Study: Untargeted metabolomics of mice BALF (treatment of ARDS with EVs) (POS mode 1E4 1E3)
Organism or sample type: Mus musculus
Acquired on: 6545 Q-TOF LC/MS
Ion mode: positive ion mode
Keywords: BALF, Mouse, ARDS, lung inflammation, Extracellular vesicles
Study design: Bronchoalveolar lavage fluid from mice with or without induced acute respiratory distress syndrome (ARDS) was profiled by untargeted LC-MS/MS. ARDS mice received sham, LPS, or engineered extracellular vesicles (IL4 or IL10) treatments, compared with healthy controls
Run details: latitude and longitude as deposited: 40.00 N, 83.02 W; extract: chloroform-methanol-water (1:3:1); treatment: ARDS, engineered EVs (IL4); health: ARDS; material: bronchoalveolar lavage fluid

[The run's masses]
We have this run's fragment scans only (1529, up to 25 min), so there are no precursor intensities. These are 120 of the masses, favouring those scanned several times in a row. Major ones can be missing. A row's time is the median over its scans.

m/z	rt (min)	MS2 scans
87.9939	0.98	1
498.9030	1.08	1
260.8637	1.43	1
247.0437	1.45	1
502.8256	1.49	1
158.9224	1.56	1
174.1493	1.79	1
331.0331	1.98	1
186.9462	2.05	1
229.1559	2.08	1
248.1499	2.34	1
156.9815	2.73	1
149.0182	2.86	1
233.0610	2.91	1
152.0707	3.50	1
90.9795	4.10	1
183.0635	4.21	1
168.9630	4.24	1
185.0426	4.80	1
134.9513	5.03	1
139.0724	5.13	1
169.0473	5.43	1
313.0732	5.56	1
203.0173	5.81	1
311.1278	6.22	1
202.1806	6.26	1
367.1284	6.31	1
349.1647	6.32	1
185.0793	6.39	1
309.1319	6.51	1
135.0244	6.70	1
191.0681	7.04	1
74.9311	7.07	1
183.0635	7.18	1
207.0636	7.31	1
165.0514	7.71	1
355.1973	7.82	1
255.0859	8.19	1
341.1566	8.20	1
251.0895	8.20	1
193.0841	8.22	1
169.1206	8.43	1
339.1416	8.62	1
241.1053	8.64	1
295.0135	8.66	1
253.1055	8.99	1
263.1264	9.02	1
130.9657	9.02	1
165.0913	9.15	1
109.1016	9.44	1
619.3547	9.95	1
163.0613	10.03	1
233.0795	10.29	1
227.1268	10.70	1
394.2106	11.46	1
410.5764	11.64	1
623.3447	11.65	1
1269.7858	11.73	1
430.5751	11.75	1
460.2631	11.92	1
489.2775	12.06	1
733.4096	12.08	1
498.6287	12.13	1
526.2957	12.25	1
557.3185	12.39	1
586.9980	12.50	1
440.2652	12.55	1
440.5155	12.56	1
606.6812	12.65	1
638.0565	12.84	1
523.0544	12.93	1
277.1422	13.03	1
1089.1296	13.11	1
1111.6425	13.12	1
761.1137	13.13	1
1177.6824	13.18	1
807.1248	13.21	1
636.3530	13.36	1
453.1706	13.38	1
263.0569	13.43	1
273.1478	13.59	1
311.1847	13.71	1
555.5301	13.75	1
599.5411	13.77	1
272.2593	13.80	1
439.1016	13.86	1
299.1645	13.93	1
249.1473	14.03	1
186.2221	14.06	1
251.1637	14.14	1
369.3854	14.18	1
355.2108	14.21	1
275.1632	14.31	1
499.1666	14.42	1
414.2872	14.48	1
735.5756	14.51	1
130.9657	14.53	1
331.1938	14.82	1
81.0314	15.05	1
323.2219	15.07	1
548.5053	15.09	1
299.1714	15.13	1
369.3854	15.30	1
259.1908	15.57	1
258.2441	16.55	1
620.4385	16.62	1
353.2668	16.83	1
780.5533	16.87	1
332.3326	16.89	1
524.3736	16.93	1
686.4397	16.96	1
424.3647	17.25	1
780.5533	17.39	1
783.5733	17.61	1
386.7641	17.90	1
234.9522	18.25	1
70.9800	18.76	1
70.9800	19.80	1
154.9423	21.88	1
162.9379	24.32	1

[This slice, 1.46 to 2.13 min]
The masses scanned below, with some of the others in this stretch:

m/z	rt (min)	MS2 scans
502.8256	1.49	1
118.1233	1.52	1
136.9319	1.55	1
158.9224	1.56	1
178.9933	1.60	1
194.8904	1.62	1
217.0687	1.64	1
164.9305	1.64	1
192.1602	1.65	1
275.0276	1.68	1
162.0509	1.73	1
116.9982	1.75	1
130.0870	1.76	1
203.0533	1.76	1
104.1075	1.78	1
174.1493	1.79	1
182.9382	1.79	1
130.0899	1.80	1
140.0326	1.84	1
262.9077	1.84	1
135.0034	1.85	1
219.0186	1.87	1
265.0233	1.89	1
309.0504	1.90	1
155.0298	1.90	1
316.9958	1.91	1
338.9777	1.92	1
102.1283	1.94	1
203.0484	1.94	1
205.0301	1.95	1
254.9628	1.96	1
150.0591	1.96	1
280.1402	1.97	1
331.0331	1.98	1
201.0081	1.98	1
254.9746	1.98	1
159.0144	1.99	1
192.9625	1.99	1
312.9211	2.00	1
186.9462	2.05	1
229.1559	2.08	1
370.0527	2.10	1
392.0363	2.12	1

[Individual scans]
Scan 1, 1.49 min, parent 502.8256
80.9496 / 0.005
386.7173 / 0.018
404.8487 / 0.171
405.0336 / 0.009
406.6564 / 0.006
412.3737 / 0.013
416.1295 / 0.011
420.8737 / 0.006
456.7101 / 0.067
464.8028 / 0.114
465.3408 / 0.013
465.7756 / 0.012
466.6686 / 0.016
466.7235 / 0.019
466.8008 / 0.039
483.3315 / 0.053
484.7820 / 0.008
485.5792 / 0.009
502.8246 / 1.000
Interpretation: Likely inorganic or metal-containing ion. Estimated probability 0.65.

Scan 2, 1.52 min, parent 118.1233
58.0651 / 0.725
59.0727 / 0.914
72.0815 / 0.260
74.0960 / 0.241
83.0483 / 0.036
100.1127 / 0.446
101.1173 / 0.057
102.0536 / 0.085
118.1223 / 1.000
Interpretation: Likely N,N-Diethylethanolamine, CCN(CC)CCO (C6H15NO, [M+H]+). Estimated probability 0.77.
Assigned peaks: 58.0651 = C3H8N+ loss of C3H8O | 72.0815 = C4H10N+ loss of C2H6O | 74.0960 = C4H12N+ loss of C2H4O | 100.1127 = C6H14N+ loss of H2O | 118.1223 = C6H16NO+ precursor
Ranked candidates for C6H15NO [M+H]+: N,N-Diethylethanolamine, CCN(CC)CCO: 0.77 | not listed: 0.23

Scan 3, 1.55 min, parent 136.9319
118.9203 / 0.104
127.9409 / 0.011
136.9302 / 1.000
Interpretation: Likely inorganic or metal-containing ion. This scan alone may not settle the call. Estimated probability 0.78.

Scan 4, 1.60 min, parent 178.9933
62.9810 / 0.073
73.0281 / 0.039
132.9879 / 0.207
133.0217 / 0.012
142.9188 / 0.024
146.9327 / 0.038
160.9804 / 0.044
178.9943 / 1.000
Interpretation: Precursor loses CH2O2 to 132.9879.

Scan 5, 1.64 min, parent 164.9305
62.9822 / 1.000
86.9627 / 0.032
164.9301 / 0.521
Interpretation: Likely inorganic or metal-containing ion. Estimated probability 0.65.

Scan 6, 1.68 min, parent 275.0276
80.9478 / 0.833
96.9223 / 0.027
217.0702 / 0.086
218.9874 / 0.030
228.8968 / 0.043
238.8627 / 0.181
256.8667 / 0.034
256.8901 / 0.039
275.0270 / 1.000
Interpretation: Likely inorganic or metal-containing ion. Estimated probability 0.80.

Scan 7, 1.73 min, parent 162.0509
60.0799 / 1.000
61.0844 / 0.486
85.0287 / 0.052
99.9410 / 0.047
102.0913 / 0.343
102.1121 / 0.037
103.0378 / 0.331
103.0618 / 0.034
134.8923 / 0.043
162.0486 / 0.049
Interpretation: Unassigned.

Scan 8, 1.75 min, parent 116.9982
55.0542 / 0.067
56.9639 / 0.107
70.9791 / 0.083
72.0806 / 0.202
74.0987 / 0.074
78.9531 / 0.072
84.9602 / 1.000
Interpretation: Tentative composition C2H6NaO2S+. Another ion of the same compound would help confirm this. Some main peaks are unassigned, so the spectrum may be mixed.

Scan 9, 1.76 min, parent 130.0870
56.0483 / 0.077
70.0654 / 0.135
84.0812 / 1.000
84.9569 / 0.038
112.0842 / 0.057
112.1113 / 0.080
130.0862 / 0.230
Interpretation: Tentatively Pipecolic acid, O=C(O)C1CCCCN1 (C6H11NO2, [M+H]+). Estimated probability 0.60.
Assigned peaks: 70.0654 = C4H8N+ loss of C2H4O2 | 84.0812 = C5H10N+ loss of CH2O2 | 130.0862 = C6H12NO2+ precursor
Ranked candidates for C6H11NO2 [M+H]+: Pipecolic acid, O=C(O)C1CCCCN1: 0.60 | not listed: 0.40

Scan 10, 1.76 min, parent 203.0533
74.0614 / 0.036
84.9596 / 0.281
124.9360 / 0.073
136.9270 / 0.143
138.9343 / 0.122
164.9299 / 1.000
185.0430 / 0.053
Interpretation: Likely inorganic or metal-containing ion. This scan alone may not settle the call. Estimated probability 0.78.

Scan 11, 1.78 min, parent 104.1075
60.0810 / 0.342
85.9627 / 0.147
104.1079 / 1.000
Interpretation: Tentative composition C5H14NO+. Estimated probability 0.90. Likely class: Organonitrogen compounds. This scan alone may not settle the call.
Assigned peaks: 60.0810 = C3H10N+ loss of C2H4O | 104.1079 = C5H14NO+ precursor

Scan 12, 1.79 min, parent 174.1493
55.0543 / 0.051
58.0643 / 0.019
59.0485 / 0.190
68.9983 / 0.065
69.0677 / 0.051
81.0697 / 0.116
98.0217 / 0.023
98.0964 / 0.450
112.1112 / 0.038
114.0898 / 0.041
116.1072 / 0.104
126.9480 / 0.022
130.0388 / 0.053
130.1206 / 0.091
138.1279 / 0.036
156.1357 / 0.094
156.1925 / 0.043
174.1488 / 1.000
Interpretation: Composition C9H20NO2+; not identified further. Estimated probability 1.00.
Assigned peaks: 55.0543 = C4H7+ | 58.0643 = C3H8N+ | 59.0485 = C3H7O+ | 81.0697 = C6H9+ | 98.0964 = C6H12N+ loss of C3H8O2 | 112.1112 = C7H14N+ loss of C2H6O2 | 116.1072 = C6H14NO+ loss of C3H6O | 138.1279 = C9H16N+ loss of 2 H2O | 174.1488 = C9H20NO2+ precursor

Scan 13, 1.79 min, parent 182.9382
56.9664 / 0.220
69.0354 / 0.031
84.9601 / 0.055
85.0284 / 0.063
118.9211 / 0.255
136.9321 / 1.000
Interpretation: Likely inorganic or metal-containing ion. Estimated probability 0.80.

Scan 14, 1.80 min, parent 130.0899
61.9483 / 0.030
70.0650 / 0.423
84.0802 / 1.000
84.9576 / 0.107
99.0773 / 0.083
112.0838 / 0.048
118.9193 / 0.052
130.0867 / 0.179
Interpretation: No annotation.

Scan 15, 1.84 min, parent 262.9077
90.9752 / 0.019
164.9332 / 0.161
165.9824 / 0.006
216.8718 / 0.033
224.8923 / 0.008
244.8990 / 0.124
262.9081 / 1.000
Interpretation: Likely inorganic or metal-containing ion. Estimated probability 0.80.

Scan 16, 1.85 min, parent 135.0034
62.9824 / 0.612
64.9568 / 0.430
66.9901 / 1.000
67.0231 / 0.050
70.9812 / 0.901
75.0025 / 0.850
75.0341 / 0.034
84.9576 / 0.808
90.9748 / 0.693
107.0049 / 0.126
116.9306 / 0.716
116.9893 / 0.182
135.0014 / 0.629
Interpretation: Likely inorganic or metal-containing ion. Estimated probability 0.65.

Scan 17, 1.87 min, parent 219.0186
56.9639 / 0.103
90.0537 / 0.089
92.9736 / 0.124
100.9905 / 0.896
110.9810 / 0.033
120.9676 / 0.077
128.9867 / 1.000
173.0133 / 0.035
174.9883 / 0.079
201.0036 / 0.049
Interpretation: Probably not a sample metabolite as such: calcium adduct ion, CaC6H11O6+. Estimated probability 0.86.

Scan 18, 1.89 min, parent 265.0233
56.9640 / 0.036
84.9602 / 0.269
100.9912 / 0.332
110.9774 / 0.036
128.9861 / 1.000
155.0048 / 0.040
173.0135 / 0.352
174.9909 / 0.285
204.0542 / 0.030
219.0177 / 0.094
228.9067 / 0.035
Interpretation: Probably not a sample metabolite as such: calcium adduct ion, CaC7H13O8+. Estimated probability 0.84.

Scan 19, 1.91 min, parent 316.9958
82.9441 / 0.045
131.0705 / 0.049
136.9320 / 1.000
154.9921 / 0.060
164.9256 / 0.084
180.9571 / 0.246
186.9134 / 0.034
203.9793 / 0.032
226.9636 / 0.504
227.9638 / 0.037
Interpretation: Likely inorganic or metal-containing ion. Estimated probability 0.80.

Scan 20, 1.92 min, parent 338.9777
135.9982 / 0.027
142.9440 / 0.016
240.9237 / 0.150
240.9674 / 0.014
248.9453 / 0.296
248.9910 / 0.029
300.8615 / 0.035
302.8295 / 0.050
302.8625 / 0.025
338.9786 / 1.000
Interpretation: Likely inorganic or metal-containing ion. Estimated probability 0.80.

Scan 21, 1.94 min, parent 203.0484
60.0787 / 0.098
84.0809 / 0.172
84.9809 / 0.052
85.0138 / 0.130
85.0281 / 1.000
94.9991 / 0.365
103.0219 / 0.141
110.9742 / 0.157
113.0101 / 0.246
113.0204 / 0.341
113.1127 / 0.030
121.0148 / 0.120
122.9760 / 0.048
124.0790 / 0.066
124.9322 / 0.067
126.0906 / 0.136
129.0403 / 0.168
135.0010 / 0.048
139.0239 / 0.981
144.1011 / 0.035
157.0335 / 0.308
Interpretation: No confident match or formula.

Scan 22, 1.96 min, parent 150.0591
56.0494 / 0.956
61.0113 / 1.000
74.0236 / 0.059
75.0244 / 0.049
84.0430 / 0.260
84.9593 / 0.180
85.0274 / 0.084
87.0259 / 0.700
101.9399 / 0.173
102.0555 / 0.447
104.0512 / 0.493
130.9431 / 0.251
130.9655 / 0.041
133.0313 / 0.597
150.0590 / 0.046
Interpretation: Neutral formula C5H11NO2S ([M+H]+); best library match Methionine, SMILES CSCCC(N)C(=O)O.
Assigned peaks: 56.0494 = C3H6N+ loss of C2H6O2S | 61.0113 = C2H5S+ loss of C3H7NO2 | 74.0236 = C2H4NO2+ loss of C3H8S | 85.0274 = C4H5O2+ | 87.0259 = C4H7S+ loss of CH5NO2 | 102.0555 = C4H8NO2+ loss of CH4S | 133.0313 = C5H9O2S+ loss of NH3 | 150.0590 = C5H12NO2S+ precursor

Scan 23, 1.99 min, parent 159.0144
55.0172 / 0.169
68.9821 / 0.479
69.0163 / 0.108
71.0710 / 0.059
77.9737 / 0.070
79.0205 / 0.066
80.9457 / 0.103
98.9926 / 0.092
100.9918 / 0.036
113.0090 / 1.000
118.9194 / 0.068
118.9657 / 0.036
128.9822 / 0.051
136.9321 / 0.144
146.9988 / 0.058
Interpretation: Precursor loses CH2O2 to 113.0090.

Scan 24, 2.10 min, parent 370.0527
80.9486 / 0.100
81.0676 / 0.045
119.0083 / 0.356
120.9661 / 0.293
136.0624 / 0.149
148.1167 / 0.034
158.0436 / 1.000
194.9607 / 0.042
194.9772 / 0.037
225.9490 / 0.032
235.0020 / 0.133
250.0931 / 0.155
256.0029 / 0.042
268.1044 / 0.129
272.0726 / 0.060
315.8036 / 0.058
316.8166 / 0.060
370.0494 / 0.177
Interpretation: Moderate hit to adenosine 5'-monophosphate, Nc1ncnc2c1ncn2C1OC(COP(=O)(O)O)C(O)C1O; C10H14N5O7P as [M+Na]+. The formula is firmer than the structure.
Assigned peaks: 119.0083 = C2H3N2O4+ | 158.0436 = C5H5N5Na+ | 370.0494 = C10H14N5NaO7P+ precursor

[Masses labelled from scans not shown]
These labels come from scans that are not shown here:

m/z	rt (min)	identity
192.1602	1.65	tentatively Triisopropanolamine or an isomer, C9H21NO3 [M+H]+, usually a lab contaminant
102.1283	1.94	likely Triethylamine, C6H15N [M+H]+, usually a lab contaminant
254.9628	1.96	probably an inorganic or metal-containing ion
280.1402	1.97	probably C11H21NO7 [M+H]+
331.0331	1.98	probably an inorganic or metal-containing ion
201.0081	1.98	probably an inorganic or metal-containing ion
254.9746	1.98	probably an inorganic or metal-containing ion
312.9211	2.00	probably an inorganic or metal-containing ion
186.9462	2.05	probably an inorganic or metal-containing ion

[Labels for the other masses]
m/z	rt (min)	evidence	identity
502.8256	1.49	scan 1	probably an inorganic or metal-containing ion
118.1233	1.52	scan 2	likely N,N-Diethylethanolamine, C6H15NO [M+H]+, usually a lab contaminant
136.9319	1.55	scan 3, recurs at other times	probably an inorganic or metal-containing ion (perhaps background, or a peak's tail)
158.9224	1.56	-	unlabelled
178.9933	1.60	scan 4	unlabelled
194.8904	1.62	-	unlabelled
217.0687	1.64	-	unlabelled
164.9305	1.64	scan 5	probably an inorganic or metal-containing ion
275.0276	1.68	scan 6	probably an inorganic or metal-containing ion
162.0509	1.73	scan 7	unlabelled
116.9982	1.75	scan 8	tentatively C2H6NaO2S+ (the spectrum may be mixed)
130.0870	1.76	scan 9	tentatively Pipecolic acid, C6H11NO2 [M+H]+
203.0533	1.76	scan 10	probably an inorganic or metal-containing ion
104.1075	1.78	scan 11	tentatively C5H14NO+
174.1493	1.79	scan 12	C9H20NO2+
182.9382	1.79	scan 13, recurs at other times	probably an inorganic or metal-containing ion (perhaps background, or a peak's tail)
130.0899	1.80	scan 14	unlabelled
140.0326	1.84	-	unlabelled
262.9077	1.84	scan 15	probably an inorganic or metal-containing ion
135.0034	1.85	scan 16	probably an inorganic or metal-containing ion
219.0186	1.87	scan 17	probably a calcium adduct ion
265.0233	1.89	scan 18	probably a calcium adduct ion
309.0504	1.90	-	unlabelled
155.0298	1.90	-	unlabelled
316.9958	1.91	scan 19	probably an inorganic or metal-containing ion
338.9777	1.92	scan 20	probably an inorganic or metal-containing ion
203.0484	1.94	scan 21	unlabelled
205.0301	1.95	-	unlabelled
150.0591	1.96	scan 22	putatively Methionine, C5H11NO2S [M+H]+
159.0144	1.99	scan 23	unlabelled
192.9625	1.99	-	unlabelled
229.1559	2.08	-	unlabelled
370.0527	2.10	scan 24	tentatively adenosine 5'-monophosphate or an isomer, C10H14N5O7P [M+Na]+
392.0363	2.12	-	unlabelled